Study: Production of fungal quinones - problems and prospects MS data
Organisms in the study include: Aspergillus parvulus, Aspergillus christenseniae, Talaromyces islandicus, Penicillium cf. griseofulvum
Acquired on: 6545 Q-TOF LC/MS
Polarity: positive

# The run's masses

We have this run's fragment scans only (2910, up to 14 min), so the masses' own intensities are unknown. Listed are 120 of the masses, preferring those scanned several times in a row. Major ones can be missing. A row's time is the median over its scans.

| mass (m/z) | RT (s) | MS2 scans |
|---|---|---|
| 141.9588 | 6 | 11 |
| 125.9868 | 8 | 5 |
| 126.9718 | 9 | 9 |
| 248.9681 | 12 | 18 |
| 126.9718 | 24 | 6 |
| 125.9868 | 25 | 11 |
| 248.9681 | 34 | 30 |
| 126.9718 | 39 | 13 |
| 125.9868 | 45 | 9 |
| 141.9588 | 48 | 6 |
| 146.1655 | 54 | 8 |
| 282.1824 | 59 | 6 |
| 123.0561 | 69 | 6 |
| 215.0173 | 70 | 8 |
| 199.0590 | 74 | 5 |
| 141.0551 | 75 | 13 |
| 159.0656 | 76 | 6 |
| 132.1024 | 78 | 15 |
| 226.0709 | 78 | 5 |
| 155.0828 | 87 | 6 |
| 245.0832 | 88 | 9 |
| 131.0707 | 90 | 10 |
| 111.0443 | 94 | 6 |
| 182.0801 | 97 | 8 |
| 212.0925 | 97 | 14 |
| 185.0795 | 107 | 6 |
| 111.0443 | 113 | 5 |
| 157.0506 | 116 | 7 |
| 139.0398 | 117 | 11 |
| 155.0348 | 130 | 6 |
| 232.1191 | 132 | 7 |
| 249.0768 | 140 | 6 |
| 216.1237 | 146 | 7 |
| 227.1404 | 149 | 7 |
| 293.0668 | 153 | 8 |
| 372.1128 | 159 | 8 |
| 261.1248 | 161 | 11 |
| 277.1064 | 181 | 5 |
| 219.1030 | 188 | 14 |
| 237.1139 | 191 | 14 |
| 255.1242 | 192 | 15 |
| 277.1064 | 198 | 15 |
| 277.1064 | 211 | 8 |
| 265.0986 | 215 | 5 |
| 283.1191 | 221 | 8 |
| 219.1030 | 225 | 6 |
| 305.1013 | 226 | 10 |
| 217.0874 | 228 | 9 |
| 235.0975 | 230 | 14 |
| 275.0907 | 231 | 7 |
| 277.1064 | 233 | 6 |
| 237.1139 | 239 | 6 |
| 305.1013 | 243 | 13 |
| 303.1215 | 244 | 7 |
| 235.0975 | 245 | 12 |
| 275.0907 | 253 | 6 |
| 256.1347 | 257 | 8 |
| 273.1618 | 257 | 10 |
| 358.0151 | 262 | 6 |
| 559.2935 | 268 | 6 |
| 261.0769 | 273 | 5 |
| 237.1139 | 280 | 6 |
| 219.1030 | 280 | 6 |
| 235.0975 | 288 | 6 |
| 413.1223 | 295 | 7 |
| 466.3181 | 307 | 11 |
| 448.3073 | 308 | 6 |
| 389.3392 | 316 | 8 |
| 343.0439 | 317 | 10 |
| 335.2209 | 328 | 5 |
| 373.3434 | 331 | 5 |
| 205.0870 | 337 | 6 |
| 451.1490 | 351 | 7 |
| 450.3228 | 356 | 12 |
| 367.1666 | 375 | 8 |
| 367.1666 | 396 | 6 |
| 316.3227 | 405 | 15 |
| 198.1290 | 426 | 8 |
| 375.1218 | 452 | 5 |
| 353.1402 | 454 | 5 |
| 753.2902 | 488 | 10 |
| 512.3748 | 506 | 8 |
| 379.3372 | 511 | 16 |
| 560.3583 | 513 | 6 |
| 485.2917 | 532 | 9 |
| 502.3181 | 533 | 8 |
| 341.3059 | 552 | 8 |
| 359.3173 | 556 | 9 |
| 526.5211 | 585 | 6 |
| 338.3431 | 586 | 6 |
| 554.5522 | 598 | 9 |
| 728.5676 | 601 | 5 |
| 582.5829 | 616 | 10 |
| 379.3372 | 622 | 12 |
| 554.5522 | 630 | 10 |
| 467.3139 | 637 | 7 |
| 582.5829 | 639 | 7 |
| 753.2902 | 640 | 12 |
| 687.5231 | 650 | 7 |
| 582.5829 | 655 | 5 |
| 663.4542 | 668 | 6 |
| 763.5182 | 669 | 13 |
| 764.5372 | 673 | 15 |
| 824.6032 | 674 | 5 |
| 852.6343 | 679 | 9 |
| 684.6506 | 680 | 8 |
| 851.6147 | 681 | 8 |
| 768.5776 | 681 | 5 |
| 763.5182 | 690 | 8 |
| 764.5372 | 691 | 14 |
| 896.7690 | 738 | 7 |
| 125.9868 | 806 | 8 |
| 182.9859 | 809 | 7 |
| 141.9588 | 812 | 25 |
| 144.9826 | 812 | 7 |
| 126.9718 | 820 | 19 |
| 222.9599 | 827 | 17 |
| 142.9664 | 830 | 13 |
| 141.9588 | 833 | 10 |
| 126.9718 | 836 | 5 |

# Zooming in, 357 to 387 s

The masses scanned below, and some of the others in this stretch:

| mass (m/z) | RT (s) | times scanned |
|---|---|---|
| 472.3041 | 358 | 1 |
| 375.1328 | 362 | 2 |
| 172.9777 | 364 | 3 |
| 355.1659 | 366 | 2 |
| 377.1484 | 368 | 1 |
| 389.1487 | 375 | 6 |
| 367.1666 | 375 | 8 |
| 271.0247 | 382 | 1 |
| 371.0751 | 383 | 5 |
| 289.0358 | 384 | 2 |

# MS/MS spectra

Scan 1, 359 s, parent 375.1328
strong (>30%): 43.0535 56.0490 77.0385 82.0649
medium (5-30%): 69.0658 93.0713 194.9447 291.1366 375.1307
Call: C20H20N2NaO4+; most likely C20H20N2O4 as [M+Na]+. No structure assigned. This ion alone may not settle the call.
Peak assignments: 43.0535 C3H7+; 56.0490 C3H6N+; 77.0385 C6H5+; 82.0649 C5H8N+; 291.1366 C20H19O2+ loss of HN2NaO2; 375.1307 C20H20N2NaO4+ precursor

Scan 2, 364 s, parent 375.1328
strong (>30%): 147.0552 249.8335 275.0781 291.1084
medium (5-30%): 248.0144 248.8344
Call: C20H20N2NaO4+; most likely C20H20N2O4 as [M+Na]+. No structure assigned. This ion alone may not settle the call.
Peak assignments: 147.0552 C8H7N2O+; 275.0781 C15H12N2NaO2+; 291.1084 C16H16N2NaO2+ loss of C4H4O2

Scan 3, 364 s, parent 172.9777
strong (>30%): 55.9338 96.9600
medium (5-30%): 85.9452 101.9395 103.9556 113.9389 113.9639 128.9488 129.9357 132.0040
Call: Reads as inorganic or metal-containing ion.

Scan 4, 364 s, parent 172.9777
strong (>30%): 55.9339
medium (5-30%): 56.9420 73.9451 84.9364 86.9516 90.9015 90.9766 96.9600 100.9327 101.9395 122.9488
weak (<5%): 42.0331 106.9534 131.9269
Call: Reads as inorganic or metal-containing ion.

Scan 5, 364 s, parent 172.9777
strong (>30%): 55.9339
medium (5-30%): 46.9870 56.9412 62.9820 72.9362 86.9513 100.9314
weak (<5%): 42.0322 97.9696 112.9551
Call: Reads as inorganic or metal-containing ion.

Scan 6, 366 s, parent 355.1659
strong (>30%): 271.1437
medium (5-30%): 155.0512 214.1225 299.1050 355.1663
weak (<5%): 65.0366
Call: C20H23N2O4+; most likely C20H22N2O4 as [M+H]+. No structure assigned. This scan alone may not settle the call.
Peak assignments: 214.1225 C14H16NO+; 271.1437 C16H19N2O2+ loss of C4H4O2; 355.1663 C20H23N2O4+ precursor
Candidates for C20H22N2O4 [M+H]+, with the chance of each: Asperorydine H, CNc1cccc2c1C(=O)C1C3C(O)=C(C(C)=O)C(=O)N3C(C)(C)C1C2 (14%); CC(=O)CC(=O)N1C(=O)C2C3C(=O)N(C)c4cccc(c43)CC2C1(C)C (in silico) (11%); something else (75%)

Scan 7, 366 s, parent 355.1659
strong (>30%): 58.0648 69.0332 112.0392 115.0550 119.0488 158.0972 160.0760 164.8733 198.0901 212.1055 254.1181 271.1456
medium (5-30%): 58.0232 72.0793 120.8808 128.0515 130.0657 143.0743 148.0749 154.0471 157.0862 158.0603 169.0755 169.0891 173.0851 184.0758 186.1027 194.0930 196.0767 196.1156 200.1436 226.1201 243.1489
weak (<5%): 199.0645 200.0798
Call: Ion formula C20H23N2O4+; adduct and structure open. Class: Isoindoles and derivatives. This scan alone may not settle the call.
Peak assignments: 58.0648 C3H8N+; 69.0332 C4H5O+; 112.0392 C5H6NO2+; 119.0488 C8H7O+; 148.0749 C9H10NO+; 157.0862 C8H13O3+; 158.0603 C10H8NO+; 160.0760 C10H10NO+; 169.0755 C11H9N2+; 184.0758 C12H10NO+; 186.1027 C13H14O+•; 198.0901 C13H12NO+; 200.1436 C14H18N+; 212.1055 C14H14NO+; 226.1201 C12H18O4+•; 243.1489 C15H19N2O+; 254.1181 C16H16NO2+

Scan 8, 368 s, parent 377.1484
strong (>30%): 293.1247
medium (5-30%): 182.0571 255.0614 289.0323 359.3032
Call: Comes out with scan 6, and the two masses fit one molecule, C20H22N2O4, as [M+H]+ there and [M+Na]+ here. The ion is then C20H22N2NaO4+.
Peak assignments: 182.0571 C10H9NNaO+; 255.0614 C13H12NaO4+; 293.1247 C16H18N2NaO2+ loss of C4H4O2

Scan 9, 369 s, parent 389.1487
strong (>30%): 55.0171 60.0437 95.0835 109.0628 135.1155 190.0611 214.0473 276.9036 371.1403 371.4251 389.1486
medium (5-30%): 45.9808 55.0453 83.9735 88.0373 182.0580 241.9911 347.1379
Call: Small ions: 135.1155 C10H15+, 60.0437 C2H6NO+, 55.0171 C3H3O+. Formula candidates: C21H22N2NaO4+, score 0.13. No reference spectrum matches.

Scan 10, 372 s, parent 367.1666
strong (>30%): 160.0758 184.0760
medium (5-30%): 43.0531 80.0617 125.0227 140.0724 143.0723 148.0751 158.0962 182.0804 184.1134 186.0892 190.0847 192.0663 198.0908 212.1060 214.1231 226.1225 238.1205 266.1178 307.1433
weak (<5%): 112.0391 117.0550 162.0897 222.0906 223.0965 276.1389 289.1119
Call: Neutral losses: C2H4O2 to 307.1433. Small ions: 158.0962 C11H12N+. No formula scored well. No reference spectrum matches.

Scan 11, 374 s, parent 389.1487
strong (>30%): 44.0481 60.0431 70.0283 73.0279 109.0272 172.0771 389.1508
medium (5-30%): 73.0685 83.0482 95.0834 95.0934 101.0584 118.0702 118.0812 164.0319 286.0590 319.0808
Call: Small ions: 73.0279 C3H5O2+, 70.0283 C3H4NO+. No formula scored well. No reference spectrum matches.

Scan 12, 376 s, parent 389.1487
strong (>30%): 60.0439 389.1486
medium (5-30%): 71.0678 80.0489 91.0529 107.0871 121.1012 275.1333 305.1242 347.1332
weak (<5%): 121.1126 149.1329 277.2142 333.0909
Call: Small ions: 149.1329 C11H17+, 121.1012 C9H13+, 80.0489 C5H6N+, 60.0439 C2H6NO+. No formula scored well. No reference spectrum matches.

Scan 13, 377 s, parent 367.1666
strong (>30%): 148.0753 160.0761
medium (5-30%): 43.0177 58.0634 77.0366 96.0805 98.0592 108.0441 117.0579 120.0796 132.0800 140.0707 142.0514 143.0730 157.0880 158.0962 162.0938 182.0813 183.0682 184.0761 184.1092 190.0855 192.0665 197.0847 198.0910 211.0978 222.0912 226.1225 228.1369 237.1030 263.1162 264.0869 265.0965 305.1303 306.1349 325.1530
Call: C21H23N2O4+; most likely C21H22N2O4 as [M+H]+. No structure assigned.
Peak assignments: 43.0177 C2H3O+; 96.0805 C6H10N+; 98.0592 C5H8NO+; 108.0441 C6H6NO+; 120.0796 C8H10N+; 132.0800 C9H10N+; 140.0707 C7H10NO2+; 143.0730 C10H9N+•; 148.0753 C9H10NO+; 157.0880 C11H11N+•; 158.0962 C11H12N+; 160.0761 C10H10NO+; 182.0813 C9H12NO3+; 184.0761 C12H10NO+; 190.0855 C11H12NO2+; 198.0910 C13H12NO+; 222.0912 C15H12NO+; 226.1225 C15H16NO+; 228.1369 C15H18NO+; 263.1162 C17H15N2O+; 265.0965 C16H13N2O2+; 325.1530 C19H21N2O3+ loss of C2H2O
Candidates for C21H22N2O4 [M+H]+, with the chance of each: Speradine a, CC(=O)C1=C(O)C2C3C4C(=O)N(C)c5cccc(c54)CC3C(C)(C)N2C1=O (42%); something else (58%)

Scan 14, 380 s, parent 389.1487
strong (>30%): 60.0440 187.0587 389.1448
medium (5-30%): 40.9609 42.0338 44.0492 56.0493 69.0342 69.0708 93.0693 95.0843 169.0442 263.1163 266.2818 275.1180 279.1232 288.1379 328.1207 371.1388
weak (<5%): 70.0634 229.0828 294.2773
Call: C21H22N2NaO4+; most likely C21H22N2O4 as [M+Na]+. No structure assigned. This ion alone may not settle the call.
Peak assignments: 42.0338 C2H4N+; 44.0492 C2H6N+; 56.0493 C3H6N+; 60.0440 C2H6NO+; 69.0342 C4H5O+; 93.0693 C7H9+; 95.0843 C7H11+; 187.0587 C9H10NNaO2+•; 229.0828 C12H14NaO3+; 263.1163 C17H15N2O+; 275.1180 C18H15N2O+; 288.1379 C20H18NO+; 389.1448 C21H22N2NaO4+ precursor

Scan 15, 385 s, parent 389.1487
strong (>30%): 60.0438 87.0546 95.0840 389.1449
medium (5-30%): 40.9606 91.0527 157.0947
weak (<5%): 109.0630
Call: Tentative composition C21H22N2NaO4+.

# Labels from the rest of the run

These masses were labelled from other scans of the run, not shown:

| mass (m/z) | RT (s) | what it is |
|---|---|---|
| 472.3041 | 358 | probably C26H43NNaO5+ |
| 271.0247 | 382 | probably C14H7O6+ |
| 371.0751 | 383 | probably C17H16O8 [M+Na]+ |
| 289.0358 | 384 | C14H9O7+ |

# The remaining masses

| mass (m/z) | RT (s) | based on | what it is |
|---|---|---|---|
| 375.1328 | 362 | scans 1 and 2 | probably C20H20N2O4 [M+Na]+ |
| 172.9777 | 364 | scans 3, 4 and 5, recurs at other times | probably an inorganic or metal-containing ion (perhaps background, or a peak's tail) |
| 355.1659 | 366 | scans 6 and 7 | probably C20H22N2O4 [M+H]+ |
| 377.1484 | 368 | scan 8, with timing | probably [M+Na]+ of the molecule that gives 355.1659 (C20H22N2O4) |
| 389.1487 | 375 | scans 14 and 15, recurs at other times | probably C21H22N2O4 [M+Na]+ (perhaps background, or a peak's tail) |
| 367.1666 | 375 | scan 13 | probably C21H22N2O4 [M+H]+ |

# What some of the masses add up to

- At 366 s, 2 masses probably come from one molecule, C20H22N2O4: 355.1659 [M+H]+ and 377.1484 [M+Na]+.